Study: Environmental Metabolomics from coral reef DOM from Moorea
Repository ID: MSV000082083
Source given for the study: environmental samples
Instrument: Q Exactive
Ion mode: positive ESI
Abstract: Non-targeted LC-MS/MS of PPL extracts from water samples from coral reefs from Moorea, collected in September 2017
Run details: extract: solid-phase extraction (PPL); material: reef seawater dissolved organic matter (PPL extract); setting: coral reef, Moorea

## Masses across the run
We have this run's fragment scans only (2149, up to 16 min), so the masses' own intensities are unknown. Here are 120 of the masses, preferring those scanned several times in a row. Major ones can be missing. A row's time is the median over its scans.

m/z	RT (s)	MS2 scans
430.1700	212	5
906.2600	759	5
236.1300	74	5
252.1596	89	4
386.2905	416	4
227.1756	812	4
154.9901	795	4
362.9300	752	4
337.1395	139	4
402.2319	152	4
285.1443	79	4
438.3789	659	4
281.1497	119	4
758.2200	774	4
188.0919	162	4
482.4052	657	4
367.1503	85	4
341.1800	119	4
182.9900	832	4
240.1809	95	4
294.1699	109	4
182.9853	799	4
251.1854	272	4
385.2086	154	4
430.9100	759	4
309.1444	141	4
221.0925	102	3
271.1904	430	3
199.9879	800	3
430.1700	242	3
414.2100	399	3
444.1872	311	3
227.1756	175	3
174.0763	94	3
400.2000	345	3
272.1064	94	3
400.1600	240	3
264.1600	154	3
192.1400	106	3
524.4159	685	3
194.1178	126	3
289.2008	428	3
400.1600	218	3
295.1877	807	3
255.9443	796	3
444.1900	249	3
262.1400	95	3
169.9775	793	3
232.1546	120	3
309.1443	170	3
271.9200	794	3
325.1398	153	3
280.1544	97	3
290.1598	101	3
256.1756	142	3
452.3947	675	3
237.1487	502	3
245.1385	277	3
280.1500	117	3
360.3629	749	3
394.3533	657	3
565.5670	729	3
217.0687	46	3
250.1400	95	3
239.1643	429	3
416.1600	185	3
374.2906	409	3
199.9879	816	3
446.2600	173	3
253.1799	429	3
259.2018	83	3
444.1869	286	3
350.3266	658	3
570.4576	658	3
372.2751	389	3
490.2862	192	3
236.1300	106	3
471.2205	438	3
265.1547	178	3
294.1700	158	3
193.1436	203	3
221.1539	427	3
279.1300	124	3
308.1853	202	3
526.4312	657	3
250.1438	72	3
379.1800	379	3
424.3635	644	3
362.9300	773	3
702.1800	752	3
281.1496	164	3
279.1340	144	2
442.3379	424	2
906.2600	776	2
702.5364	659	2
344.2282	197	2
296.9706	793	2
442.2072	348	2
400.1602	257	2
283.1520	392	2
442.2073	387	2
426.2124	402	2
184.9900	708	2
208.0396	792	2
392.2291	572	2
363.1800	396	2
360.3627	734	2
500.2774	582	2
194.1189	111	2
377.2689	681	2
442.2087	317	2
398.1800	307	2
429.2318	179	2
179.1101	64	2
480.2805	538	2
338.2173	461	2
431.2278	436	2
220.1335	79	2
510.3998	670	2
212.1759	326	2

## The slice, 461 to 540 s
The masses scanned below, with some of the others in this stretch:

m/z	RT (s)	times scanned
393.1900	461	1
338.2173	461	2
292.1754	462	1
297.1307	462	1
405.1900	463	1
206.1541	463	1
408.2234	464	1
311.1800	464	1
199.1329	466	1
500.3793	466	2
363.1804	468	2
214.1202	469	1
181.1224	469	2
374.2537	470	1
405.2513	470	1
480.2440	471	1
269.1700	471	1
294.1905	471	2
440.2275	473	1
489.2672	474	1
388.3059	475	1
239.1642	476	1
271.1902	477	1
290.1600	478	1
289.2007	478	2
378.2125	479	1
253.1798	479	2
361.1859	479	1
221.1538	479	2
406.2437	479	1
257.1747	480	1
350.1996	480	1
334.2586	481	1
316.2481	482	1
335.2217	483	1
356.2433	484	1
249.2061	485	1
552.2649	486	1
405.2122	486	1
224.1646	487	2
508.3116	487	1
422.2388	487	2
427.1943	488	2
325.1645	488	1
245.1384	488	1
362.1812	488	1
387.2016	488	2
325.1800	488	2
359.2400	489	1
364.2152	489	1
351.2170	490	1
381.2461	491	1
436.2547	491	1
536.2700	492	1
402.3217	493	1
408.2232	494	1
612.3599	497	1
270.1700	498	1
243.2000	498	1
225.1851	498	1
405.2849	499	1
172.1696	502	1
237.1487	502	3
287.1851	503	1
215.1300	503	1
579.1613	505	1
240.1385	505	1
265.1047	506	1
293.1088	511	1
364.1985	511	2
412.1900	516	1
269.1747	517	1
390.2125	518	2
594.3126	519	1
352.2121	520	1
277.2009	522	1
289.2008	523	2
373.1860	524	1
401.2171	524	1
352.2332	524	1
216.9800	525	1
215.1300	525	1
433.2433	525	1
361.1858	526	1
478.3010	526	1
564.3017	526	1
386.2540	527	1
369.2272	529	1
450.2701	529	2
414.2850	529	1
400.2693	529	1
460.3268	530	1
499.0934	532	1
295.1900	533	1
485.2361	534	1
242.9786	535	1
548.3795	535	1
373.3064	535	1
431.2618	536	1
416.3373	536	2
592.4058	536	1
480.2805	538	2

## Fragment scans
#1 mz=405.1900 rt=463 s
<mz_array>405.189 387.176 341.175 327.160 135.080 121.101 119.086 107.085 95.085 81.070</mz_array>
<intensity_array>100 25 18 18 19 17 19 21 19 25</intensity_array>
Best ion formula, uncertain: C22H29O7+. Estimated probability 0.54.
Assigned peaks: 405.189 precursor; 341.175 C21H25O4+ loss of CH2O2 + H2O; 327.160 C20H23O4+ loss of C2H6O3; 135.080 C9H11O+; 121.101 C9H13+; 119.086 C9H11+; 107.085 C8H11+; 95.085 C7H11+; 81.070 C6H9+

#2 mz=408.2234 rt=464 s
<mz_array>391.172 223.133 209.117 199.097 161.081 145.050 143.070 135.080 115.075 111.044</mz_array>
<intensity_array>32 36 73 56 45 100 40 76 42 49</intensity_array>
Ion C18H34NO9+, likely [M+NH4]+ of C18H30O9; structure open. This scan alone may not settle the call. Estimated probability 0.92.
Assigned peaks: 223.133 C13H19O3+; 209.117 C12H17O3+; 199.097 C10H15O4+; 161.081 C7H13O4+; 145.050 C6H9O4+; 143.070 C7H11O3+; 135.080 C9H11O+; 115.075 C6H11O2+; 111.044 C6H7O2+

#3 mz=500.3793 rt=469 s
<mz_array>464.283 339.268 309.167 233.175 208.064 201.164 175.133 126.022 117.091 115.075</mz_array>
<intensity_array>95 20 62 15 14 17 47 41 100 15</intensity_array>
[M+NH4]+ of C24H50O9; probably PPG (8), CC(O)COC(C)COC(C)COC(C)COC(C)COC(C)COC(C)COC(C)CO or a near isomer. Much of the strong signal is not assigned to this ion.

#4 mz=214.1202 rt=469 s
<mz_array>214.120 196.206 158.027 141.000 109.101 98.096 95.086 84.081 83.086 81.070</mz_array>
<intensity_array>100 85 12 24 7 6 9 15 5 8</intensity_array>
Best ion formula, uncertain: C12H17NNaO+. Another ion of the same compound would help confirm this.

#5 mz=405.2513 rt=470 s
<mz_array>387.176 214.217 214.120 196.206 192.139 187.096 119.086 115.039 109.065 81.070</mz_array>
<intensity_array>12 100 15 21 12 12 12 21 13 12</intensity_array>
Composition C24H34N2NaO2+; not identified further. This scan alone may not settle the call. Estimated probability 0.94.
Assigned peaks: 214.217 C13H28NO+; 214.120 C12H17NNaO+; 196.206 C13H26N+; 192.139 C12H18NO+; 187.096 C10H14NNaO+•; 119.086 C9H11+; 115.039 C6H6NNa+•; 109.065 C7H9O+; 81.070 C6H9+
Possible structures for C12H17NO [2M+Na]+ (probability): Phendimetrazine, CC1C(c2ccccc2)OCCN1C, p=0.12; something else, p=0.88

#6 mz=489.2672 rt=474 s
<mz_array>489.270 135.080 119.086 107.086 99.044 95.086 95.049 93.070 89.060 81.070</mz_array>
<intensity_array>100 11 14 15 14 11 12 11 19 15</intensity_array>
Ion C22H42NaO10+, likely [M+Na]+ of C22H42O10; structure open. Another ion of the same compound would help confirm this. Estimated probability 0.86.
Assigned peaks: 489.270 precursor; 135.080 C9H11O+; 119.086 C9H11+; 107.086 C8H11+; 99.044 C5H7O2+; 95.086 C7H11+; 95.049 C6H7O+; 93.070 C7H9+; 89.060 C4H9O2+; 81.070 C6H9+

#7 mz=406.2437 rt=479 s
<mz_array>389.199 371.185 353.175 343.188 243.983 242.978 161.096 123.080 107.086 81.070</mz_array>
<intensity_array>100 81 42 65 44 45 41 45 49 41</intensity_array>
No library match. Formula: undetermined. Small ions: 123.080 C8H11O+, 107.086 C8H11+, 81.070 C6H9+.

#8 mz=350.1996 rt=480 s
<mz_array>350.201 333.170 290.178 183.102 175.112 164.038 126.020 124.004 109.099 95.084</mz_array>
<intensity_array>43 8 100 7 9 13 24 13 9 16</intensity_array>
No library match. Candidate ion formulas, none certain: C16H32NO5S+, score 0.55. Top candidate: [M+H]+ of C16H31NO5S. Assuming C16H32NO5S+: assigned product ions: 290.178 C14H28NO3S+, 183.102 C10H15O3+, 175.112 C12H15O+, 164.038 C5H10NO3S+. Mass differences fit C2H4O2 to 290.178.

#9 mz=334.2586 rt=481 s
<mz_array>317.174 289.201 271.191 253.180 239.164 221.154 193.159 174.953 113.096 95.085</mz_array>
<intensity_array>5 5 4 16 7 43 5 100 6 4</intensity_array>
Ion C17H36NO5+, likely [M+NH4]+ of C17H32O5; structure open. Much of the strong signal is not assigned to this ion.

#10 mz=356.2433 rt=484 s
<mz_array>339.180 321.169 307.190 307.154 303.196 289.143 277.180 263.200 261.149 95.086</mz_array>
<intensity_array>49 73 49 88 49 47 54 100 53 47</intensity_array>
Best ion formula, uncertain: C19H34NO5+. Estimated probability 0.81.
Assigned peaks: 307.190 C18H27O4+; 303.196 C19H27O3+ loss of 2 H2O + NH3; 277.180 C17H25O3+; 263.200 C17H27O2+ loss of C2H7NO3; 261.149 C16H21O3+; 95.086 C7H11+

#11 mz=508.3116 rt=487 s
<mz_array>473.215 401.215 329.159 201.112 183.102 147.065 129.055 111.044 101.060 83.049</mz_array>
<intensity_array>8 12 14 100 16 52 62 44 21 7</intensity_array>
[M+NH4]+ of C24H42O10, probably O=C(CCCCC(=O)OCCCCOC(=O)CCCCC(=O)OCCCCO)OCCCCO. Estimated probability 0.75. Likely class: Carboxylic acids and derivatives.
Assigned peaks: 201.112 C10H17O4+ (piece *C(=O)CCCCC(=O)OCCCCO); 183.102 C10H15O3+; 147.065 C6H11O4+; 129.055 C6H9O3+; 111.044 C6H7O2+; 101.060 C5H9O2+; 83.049 C5H7O+
Possible structures for C24H42O10 [M+NH4]+ (probability): O=C(CCCCC(=O)OCCCCOC(=O)CCCCC(=O)OCCCCO)OCCCCO, p=0.75; something else, p=0.25

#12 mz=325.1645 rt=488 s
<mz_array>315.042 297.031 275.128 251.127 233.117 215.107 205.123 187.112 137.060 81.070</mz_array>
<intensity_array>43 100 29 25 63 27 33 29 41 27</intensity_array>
Best ion formula, uncertain: C17H25O6+. Estimated probability 0.83.
Assigned peaks: 275.128 C16H19O4+; 251.127 C14H19O4+ loss of C3H6O2; 233.117 C14H17O3+ loss of C3H8O3; 215.107 C14H15O2+; 205.123 C13H17O2+; 187.112 C13H15O+; 137.060 C8H9O2+; 81.070 C6H9+

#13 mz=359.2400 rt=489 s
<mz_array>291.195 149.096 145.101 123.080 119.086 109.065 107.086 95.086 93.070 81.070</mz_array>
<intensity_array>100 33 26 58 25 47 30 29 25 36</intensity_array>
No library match. Formula: undetermined. Small ions: 149.096 C10H13O+, 145.101 C11H13+, 123.080 C8H11O+, 119.086 C9H11+, 109.065 C7H9O+, 107.086 C8H11+, 95.086 C7H11+, 93.070 C7H9+, 81.070 C6H9+.

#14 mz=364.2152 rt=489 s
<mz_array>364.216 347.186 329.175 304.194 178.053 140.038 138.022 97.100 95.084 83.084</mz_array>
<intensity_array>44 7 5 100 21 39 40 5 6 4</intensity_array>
Best ion formula, uncertain: C17H34NO5S+. Estimated probability 0.67.
Assigned peaks: 364.216 precursor; 304.194 C15H30NO3S+ loss of C2H4O2; 178.053 C6H12NO3S+; 140.038 C3H10NO3S+; 138.022 C3H8NO3S+

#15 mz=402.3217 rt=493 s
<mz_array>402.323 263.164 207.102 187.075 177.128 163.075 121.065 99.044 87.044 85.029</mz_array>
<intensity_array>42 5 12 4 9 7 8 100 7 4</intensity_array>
Best ion formula, uncertain: C22H44NO5+. Estimated probability 0.84.
Assigned peaks: 402.323 precursor; 207.102 C12H15O3+; 177.128 C12H17O+; 163.075 C10H11O2+; 121.065 C8H9O+; 99.044 C5H7O2+; 87.044 C4H7O2+; 85.029 C4H5O2+

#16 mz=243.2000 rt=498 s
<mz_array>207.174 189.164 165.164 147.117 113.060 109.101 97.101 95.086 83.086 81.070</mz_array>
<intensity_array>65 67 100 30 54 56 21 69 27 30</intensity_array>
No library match. Formula: undetermined.

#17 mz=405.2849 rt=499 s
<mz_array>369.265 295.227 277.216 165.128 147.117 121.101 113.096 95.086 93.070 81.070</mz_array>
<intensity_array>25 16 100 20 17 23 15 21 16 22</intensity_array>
A weak lead: MG 18:1;O3, C21H40O7, [M+H]+. Estimated probability 0.53.
Assigned peaks: 369.265 C21H37O5+ loss of 2 H2O; 295.227 C18H31O3+; 277.216 C18H29O2+; 165.128 C11H17O+; 147.117 C11H15+; 121.101 C9H13+; 113.096 C7H13O+; 95.086 C7H11+; 93.070 C7H9+; 81.070 C6H9+

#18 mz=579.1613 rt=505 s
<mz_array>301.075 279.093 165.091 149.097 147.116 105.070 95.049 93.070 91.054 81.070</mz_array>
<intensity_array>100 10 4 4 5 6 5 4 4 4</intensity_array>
Best ion formula, uncertain: C36H30NaO2P2+. Another ion of the same compound would help confirm this.

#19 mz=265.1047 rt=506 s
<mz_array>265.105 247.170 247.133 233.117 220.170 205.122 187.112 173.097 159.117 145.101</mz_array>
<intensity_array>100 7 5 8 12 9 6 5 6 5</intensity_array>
Best ion formula, uncertain: C12H18NaO5+. Estimated probability 0.75.
Assigned peaks: 265.105 precursor; 173.097 C12H13O+; 145.101 C11H13+

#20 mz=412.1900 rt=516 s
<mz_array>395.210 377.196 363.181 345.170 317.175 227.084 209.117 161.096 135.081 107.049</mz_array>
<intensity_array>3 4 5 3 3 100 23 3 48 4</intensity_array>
[M+NH4]+ of C21H27ClO5, probably CC(C)(c1ccc(OCC(O)CO)cc1)c1ccc(OCC(O)CCl)cc1. Estimated probability 0.76. Likely class: Benzene and substituted derivatives.
Assigned peaks: 227.084 C12H16ClO2+ (piece *C(C)(C)c1ccc(OCC(O)CCl)cc1); 209.117 C12H17O3+ (piece *C(C)(C)c1ccc(OCC(O)CO)cc1); 135.081 C9H11O+; 107.049 C7H7O+
Possible structures for C21H27ClO5 [M+NH4]+ (probability): CC(C)(c1ccc(OCC(O)CO)cc1)c1ccc(OCC(O)CCl)cc1, p=0.76; something else, p=0.24

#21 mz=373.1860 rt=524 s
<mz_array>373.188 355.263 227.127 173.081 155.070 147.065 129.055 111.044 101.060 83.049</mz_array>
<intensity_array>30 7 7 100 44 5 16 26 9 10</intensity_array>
Ion C18H29O8+, likely [M+H]+ of C18H28O8; structure open. Estimated probability 0.85.
Assigned peaks: 373.188 precursor; 227.127 C12H19O4+; 173.081 C8H13O4+; 155.070 C8H11O3+; 147.065 C6H11O4+; 129.055 C6H9O3+; 111.044 C6H7O2+; 101.060 C5H9O2+; 83.049 C5H7O+
Possible structures for C18H28O8 [M+H]+ (probability): O=C1CCCCC(=O)OCCOC(=O)CCCCC(=O)OCCCCO1 (in silico), p=0.12; O=C1CCCCC(=O)OCCCCOC(=O)CCC(=O)OCCCCO1 (in silico), p=0.03; something else, p=0.85

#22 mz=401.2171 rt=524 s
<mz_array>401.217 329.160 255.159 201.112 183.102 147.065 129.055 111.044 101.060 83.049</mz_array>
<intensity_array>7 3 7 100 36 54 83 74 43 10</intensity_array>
Composition C20H33O8+; not identified further. Estimated probability 1.00. Likely class: Carboxylic acids and derivatives.
Assigned peaks: 401.217 precursor; 255.159 C14H23O4+; 201.112 C10H17O4+; 183.102 C10H15O3+; 147.065 C6H11O4+; 129.055 C6H9O3+; 111.044 C6H7O2+; 101.060 C5H9O2+; 83.049 C5H7O+

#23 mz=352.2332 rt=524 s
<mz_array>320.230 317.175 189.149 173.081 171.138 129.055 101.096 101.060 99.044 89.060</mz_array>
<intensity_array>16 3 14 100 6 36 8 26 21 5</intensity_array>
Ion C16H34NO7+, likely [M+NH4]+ of C16H30O7; structure open. Estimated probability 0.96.
Assigned peaks: 189.149 C10H21O3+; 173.081 C8H13O4+; 171.138 C10H19O2+; 129.055 C6H9O3+; 101.096 C6H13O+; 101.060 C5H9O2+; 99.044 C5H7O2+; 89.060 C4H9O2+
Possible structures for C16H30O7 [M+NH4]+ (probability): CCCCOCCOCCOCCOC(=O)CCCC(=O)OC (in silico), p=0.18; something else, p=0.82

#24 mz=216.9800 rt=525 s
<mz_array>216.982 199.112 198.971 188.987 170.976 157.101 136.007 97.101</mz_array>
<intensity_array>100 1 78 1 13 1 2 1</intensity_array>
Ion C9H7Cl2O2+, likely [M+H]+ of C9H6Cl2O2; structure open. Estimated probability 0.88.
Assigned peaks: 216.982 precursor; 198.971 C9H5Cl2O+ loss of H2O; 170.976 C8H5Cl2+ loss of CH2O2

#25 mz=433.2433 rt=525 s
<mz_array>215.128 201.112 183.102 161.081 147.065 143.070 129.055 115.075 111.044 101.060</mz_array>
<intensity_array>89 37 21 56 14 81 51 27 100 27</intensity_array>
Ion C21H37O9+, likely [M+H]+ of C21H36O9; structure open. Estimated probability 0.75.
Assigned peaks: 215.128 C11H19O4+; 201.112 C10H17O4+; 183.102 C10H15O3+; 161.081 C7H13O4+; 147.065 C6H11O4+; 143.070 C7H11O3+; 129.055 C6H9O3+; 115.075 C6H11O2+; 111.044 C6H7O2+; 101.060 C5H9O2+

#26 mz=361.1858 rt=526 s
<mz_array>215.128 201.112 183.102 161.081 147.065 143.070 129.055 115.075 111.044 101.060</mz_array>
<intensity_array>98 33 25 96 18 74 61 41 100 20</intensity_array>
Composition C17H29O8+; not identified further. Possibly formed in the source. Estimated probability 1.00.
Assigned peaks: 215.128 C11H19O4+; 201.112 C10H17O4+; 183.102 C10H15O3+; 161.081 C7H13O4+; 147.065 C6H11O4+; 143.070 C7H11O3+; 129.055 C6H9O3+; 115.075 C6H11O2+; 111.044 C6H7O2+; 101.060 C5H9O2+

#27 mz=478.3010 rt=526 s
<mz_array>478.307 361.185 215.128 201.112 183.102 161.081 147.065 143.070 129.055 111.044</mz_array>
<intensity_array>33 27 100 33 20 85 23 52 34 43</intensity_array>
Ion C23H44NO9+, likely [M+NH4]+ of C23H40O9; structure open. Estimated probability 0.97.
Assigned peaks: 478.307 precursor; 361.185 C17H29O8+; 215.128 C11H19O4+; 201.112 C10H17O4+; 183.102 C10H15O3+; 161.081 C7H13O4+; 147.065 C6H11O4+; 143.070 C7H11O3+; 129.055 C6H9O3+; 111.044 C6H7O2+

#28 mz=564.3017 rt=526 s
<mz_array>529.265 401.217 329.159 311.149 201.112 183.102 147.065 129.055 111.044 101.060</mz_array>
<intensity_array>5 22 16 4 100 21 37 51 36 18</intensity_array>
Ion C26H46NO12+, likely [M+NH4]+ of C26H42O12; structure open. Estimated probability 0.98. Likely class: Carboxylic acids and derivatives.
Assigned peaks: 529.265 C26H41O11+ loss of H2O + NH3; 401.217 C20H33O8+; 329.159 C16H25O7+; 201.112 C10H17O4+; 183.102 C10H15O3+; 147.065 C6H11O4+; 129.055 C6H9O3+; 111.044 C6H7O2+; 101.060 C5H9O2+
Possible structures for C26H42O12 [M+NH4]+ (probability): O=C(O)CCCCC(=O)OCCCCOC(=O)CCCCC(=O)OCCCCOC(=O)CCCCC(=O)O (in silico), p=0.18; something else, p=0.82

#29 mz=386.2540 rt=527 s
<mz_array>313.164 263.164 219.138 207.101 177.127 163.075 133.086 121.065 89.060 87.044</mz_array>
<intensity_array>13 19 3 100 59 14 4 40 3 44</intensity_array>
[M+NH4]+ of C20H32O6, probably Cc1cc(CCC(=O)OCCOCCOCCO)cc(C(C)(C)C)c1O. Estimated probability 0.80. Likely class: Benzene and substituted derivatives.
Assigned peaks: 313.164 C16H25O6+ (piece *c1cc(CCC(=O)OCCOCCOCCO)cc(C)c1O); 207.101 C12H15O3+; 177.127 C12H17O+ (piece *Cc1cc(C)c(O)c(C(C)(C)C)c1); 163.075 C10H11O2+; 133.086 C6H13O3+ (piece *CCOCCOCCO); 121.065 C8H9O+; 87.044 C4H7O2+
Possible structures for C20H32O6 [M+NH4]+ (probability): Cc1cc(CCC(=O)OCCOCCOCCO)cc(C(C)(C)C)c1O, p=0.80; something else, p=0.20

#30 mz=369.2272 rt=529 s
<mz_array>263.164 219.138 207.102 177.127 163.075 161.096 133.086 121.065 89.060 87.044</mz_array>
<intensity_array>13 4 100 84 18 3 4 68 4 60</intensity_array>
Comes out with scan 29, and together they fit one molecule, C20H32O6, as [M+NH4]+ there and [M+H]+ here. The ion is then C20H33O6+.
Assigned peaks: 263.164 C16H23O3+; 207.102 C12H15O3+; 177.127 C12H17O+; 163.075 C10H11O2+; 121.065 C8H9O+; 89.060 C4H9O2+; 87.044 C4H7O2+

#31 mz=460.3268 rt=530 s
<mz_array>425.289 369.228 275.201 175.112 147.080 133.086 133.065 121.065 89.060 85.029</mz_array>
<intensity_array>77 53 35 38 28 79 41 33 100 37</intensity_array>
Ion C24H46NO7+, likely [M+NH4]+ of C24H42O7; structure open. Estimated probability 0.97. Likely class: Benzene and substituted derivatives.
Assigned peaks: 425.289 C24H41O6+ loss of H2O + NH3; 175.112 C12H15O+; 147.080 C10H11O+; 133.065 C9H9O+; 121.065 C8H9O+; 85.029 C4H5O2+

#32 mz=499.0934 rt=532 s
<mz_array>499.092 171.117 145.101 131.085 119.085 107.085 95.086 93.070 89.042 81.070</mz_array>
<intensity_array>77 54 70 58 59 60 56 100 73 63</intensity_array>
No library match. Formula: undetermined. Small ions: 171.117 C13H15+, 145.101 C11H13+, 131.085 C10H11+, 119.085 C9H11+, 107.085 C8H11+, 95.086 C7H11+, 93.070 C7H9+, 81.070 C6H9+.

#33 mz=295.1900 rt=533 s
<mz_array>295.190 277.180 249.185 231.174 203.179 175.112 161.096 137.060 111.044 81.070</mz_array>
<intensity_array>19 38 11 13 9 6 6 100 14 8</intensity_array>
Ion C17H27O4+, likely [M+H]+ of C17H26O4; structure open. Estimated probability 0.85.
Assigned peaks: 295.190 precursor; 277.180 C17H25O3+ loss of H2O; 249.185 C16H25O2+ loss of CH2O2; 231.174 C16H23O+ loss of CH2O2 + H2O; 203.179 C15H23+ loss of C2H4O4; 175.112 C12H15O+; 161.096 C11H13O+; 137.060 C8H9O2+; 111.044 C6H7O2+; 81.070 C6H9+

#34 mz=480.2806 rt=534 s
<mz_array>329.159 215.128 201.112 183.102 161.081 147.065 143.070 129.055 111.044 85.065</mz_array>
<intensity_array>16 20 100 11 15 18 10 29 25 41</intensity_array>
Tentatively O=C(CCCCC(=O)OCCCCOC(=O)CCC(=O)OCCCCO)OCCCCO or a related isomer (C22H38O10, [M+NH4]+). Estimated probability 0.52.
Assigned peaks: 215.128 C11H19O4+; 201.112 C10H17O4+; 183.102 C10H15O3+; 161.081 C7H13O4+; 147.065 C6H11O4+; 143.070 C7H11O3+; 129.055 C6H9O3+; 111.044 C6H7O2+; 85.065 C5H9O+

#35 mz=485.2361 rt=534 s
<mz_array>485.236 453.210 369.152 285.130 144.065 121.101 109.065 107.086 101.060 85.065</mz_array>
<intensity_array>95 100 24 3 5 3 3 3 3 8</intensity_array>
Appears at about the same time as scan 34, and together they fit one molecule, C22H38O10, as [M+NH4]+ there and [M+Na]+ here. That would make the ion C22H38NaO10+.
Assigned peaks: 485.236 precursor; 453.210 C21H34NaO9+ loss of CH4O; 369.152 C16H26NaO8+; 85.065 C5H9O+

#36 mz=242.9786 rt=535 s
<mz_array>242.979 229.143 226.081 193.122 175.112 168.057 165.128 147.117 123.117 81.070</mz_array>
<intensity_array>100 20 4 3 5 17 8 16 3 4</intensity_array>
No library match. Formula: undetermined.

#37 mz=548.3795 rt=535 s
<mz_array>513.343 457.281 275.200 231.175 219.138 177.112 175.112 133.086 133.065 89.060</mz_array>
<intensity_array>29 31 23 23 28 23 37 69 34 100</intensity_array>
Ion C28H54NO9+, likely [M+NH4]+ of C28H50O9; structure open. Estimated probability 0.99.
Assigned peaks: 513.343 C28H49O8+ loss of H2O + NH3; 275.200 C18H27O2+; 231.175 C16H23O+; 219.138 C14H19O2+; 177.112 C8H17O4+; 175.112 C12H15O+; 133.086 C6H13O3+; 133.065 C9H9O+; 89.060 C4H9O2+

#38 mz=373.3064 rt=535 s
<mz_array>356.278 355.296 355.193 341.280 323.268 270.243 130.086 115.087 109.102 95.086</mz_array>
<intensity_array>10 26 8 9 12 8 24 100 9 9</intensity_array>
Ion C20H41N2O4+, likely [M+H]+ of C20H40N2O4; structure open. Estimated probability 0.95. Likely class: Carboxylic acids and derivatives.
Assigned peaks: 355.296 C20H39N2O3+ loss of H2O; 341.280 C19H37N2O3+ loss of CH4O; 270.243 C16H32NO2+; 130.086 C6H12NO2+; 115.087 C5H11N2O+; 109.102 C8H13+; 95.086 C7H11+
Possible structures for C20H40N2O4 [M+H]+ (probability): CCCCCCCCCCCCC(O)CC(=O)NC(CCCN)C(=O)O (in silico), p=0.06; something else, p=0.94

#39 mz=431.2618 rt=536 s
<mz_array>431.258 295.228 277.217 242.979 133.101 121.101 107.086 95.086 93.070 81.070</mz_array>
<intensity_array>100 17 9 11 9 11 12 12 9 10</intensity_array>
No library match. Formula: undetermined. Small ions: 133.101 C10H13+, 121.101 C9H13+, 107.086 C8H11+, 95.086 C7H11+, 93.070 C7H9+, 81.070 C6H9+.

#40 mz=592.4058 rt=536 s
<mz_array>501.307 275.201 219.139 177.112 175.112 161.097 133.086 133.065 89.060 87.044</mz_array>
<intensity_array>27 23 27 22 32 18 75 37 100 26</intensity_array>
Ion C30H58NO10+, likely [M+NH4]+ of C30H54O10; structure open. Estimated probability 0.97.
Assigned peaks: 275.201 C18H27O2+; 219.139 C14H19O2+; 177.112 C8H17O4+; 175.112 C12H15O+; 161.097 C11H13O+; 133.086 C6H13O3+; 133.065 C9H9O+; 89.060 C4H9O2+; 87.044 C4H7O2+

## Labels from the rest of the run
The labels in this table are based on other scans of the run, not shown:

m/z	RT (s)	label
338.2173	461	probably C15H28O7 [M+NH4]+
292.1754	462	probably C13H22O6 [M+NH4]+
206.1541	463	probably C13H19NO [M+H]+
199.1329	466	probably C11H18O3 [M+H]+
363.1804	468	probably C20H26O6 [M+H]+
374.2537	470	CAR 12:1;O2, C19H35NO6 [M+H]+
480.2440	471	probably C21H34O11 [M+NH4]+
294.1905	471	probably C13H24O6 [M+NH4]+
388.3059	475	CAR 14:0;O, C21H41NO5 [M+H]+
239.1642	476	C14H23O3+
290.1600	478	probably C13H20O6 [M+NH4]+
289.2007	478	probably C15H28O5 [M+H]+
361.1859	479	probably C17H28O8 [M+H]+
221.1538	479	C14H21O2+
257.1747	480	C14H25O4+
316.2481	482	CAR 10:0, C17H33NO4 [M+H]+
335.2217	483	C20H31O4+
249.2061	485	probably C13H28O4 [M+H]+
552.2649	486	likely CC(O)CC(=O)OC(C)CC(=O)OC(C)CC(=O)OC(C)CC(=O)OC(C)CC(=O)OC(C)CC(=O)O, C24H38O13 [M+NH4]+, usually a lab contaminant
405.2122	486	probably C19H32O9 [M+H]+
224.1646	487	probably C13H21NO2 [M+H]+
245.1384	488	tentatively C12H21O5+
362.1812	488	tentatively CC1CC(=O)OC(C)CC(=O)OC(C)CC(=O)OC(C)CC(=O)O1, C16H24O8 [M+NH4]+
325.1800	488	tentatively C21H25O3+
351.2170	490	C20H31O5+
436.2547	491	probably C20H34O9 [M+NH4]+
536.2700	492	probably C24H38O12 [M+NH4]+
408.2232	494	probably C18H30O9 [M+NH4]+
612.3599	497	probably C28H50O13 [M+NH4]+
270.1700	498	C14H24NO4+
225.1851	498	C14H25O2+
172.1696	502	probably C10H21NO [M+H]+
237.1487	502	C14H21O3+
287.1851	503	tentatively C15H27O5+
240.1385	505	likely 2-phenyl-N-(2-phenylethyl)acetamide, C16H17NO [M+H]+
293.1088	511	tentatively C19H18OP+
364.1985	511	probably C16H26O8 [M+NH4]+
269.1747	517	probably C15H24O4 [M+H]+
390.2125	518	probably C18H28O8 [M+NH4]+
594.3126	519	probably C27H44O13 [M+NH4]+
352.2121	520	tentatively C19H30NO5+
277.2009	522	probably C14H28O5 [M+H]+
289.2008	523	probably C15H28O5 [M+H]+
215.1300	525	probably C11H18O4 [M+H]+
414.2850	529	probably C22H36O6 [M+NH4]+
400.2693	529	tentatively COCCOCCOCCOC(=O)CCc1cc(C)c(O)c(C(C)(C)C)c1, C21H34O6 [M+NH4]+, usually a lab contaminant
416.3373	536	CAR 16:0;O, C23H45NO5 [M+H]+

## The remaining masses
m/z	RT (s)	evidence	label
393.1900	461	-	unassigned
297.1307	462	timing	probably [M+Na]+ of the molecule that gives 292.1754 (C13H22O6)
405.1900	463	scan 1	tentatively C22H29O7+
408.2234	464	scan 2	probably C18H30O9 [M+NH4]+
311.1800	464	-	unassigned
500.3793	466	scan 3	likely PPG (8) or an isomer, C24H50O9 [M+NH4]+ (the spectrum may be mixed), usually a lab contaminant
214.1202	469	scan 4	tentatively C12H17NNaO+
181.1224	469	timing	probably [M+H-H2O]+ of the molecule that gives 199.1329 (C11H18O3)
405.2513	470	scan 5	probably C24H34N2NaO2+
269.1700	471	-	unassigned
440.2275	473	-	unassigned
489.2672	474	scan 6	probably C22H42O10 [M+Na]+
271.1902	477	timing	probably [M+H-H2O]+ of the molecule that gives 289.2007 (C15H28O5)
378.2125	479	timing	probably [M+NH4]+ of the molecule that gives 361.1859 (C17H28O8)
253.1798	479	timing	probably [M+H-2H2O]+ of the molecule that gives 289.2007 (C15H28O5)
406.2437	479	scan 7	unassigned
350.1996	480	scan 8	unassigned
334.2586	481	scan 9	probably C17H32O5 [M+NH4]+ (the spectrum may be mixed)
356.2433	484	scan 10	tentatively C19H34NO5+
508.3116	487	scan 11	likely O=C(CCCCC(=O)OCCCCOC(=O)CCCCC(=O)OCCCCO)OCCCCO, C24H42O10 [M+NH4]+, usually a lab contaminant
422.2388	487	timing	probably [M+NH4]+ of the molecule that gives 405.2122 (C19H32O9)
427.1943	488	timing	probably [M+Na]+ of the molecule that gives 405.2122 (C19H32O9)
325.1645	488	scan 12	tentatively C17H25O6+
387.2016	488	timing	probably [M+H-H2O]+ of the molecule that gives 405.2122 (C19H32O9)
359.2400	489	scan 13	unassigned
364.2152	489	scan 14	tentatively C17H34NO5S+
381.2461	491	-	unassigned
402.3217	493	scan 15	tentatively C22H44NO5+
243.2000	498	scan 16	unassigned
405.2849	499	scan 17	tentatively MG 18:1;O3, C21H40O7 [M+H]+
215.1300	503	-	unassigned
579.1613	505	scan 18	tentatively C36H30NaO2P2+
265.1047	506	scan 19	tentatively C12H18NaO5+
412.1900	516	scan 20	likely CC(C)(c1ccc(OCC(O)CO)cc1)c1ccc(OCC(O)CCl)cc1, C21H27ClO5 [M+NH4]+
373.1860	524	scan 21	probably C18H28O8 [M+H]+
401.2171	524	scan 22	C20H33O8+
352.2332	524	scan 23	probably C16H30O7 [M+NH4]+
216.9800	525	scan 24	probably C9H6Cl2O2 [M+H]+
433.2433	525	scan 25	probably C21H36O9 [M+H]+
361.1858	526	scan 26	C17H29O8+
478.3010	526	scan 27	probably C23H40O9 [M+NH4]+
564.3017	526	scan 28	probably C26H42O12 [M+NH4]+
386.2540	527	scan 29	likely Cc1cc(CCC(=O)OCCOCCOCCO)cc(C(C)(C)C)c1O, C20H32O6 [M+NH4]+, usually a lab contaminant
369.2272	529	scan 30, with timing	probably [M+H]+ of the molecule that gives 386.2540 (likely Cc1cc(CCC(=O)OCCOCCOCCO)cc(C(C)(C)C)c1O), usually a lab contaminant
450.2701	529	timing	probably [M+NH4]+ of the molecule that gives 433.2433 (C21H36O9)
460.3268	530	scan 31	probably C24H42O7 [M+NH4]+
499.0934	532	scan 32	unassigned
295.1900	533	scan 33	probably C17H26O4 [M+H]+
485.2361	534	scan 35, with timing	probably [M+Na]+ of the molecule that gives 480.2805 (tentatively O=C(CCCCC(=O)OCCCCOC(=O)CCC(=O)OCCCCO)OCCCCO or an isomer), usually a lab contaminant
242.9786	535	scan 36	unassigned
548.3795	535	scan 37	probably C28H50O9 [M+NH4]+
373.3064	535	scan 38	probably C20H40N2O4 [M+H]+
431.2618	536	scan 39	unassigned
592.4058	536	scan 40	probably C30H54O10 [M+NH4]+
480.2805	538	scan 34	tentatively O=C(CCCCC(=O)OCCCCOC(=O)CCC(=O)OCCCCO)OCCCCO or an isomer, C22H38O10 [M+NH4]+, usually a lab contaminant

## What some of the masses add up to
- At 462 s, 2 masses probably come from one molecule, C13H22O6: 292.1754 [M+NH4]+ and 297.1307 [M+Na]+.
- At 466 s, 2 masses probably come from one molecule, C11H18O3: 199.1329 [M+H]+ and 181.1224 [M+H-H2O]+.
- At 478 s, 3 masses probably come from one molecule, C15H28O5: 289.2007 [M+H]+, 271.1902 [M+H-H2O]+ and 253.1798 [M+H-2H2O]+.
- At 479 s, 2 masses probably come from one molecule, C17H28O8: 361.1859 [M+H]+ and 378.2125 [M+NH4]+.
- At 486 s, 4 masses probably come from one molecule, C19H32O9: 405.2122 [M+H]+, 427.1943 [M+Na]+, 422.2388 [M+NH4]+ and 387.2016 [M+H-H2O]+.
- At 525 s, 2 masses probably come from one molecule, C21H36O9: 433.2433 [M+H]+ and 450.2701 [M+NH4]+.
- At 527 s, 2 masses probably come from one molecule, likely Cc1cc(CCC(=O)OCCOCCOCCO)cc(C(C)(C)C)c1O (C20H32O6), usually a lab contaminant: 386.2540 [M+NH4]+ and 369.2272 [M+H]+.
- At 538 s, 2 masses probably come from one molecule, tentatively O=C(CCCCC(=O)OCCCCOC(=O)CCC(=O)OCCCCO)OCCCCO or an isomer (C22H38O10), usually a lab contaminant: 480.2805 [M+NH4]+ and 485.2361 [M+Na]+.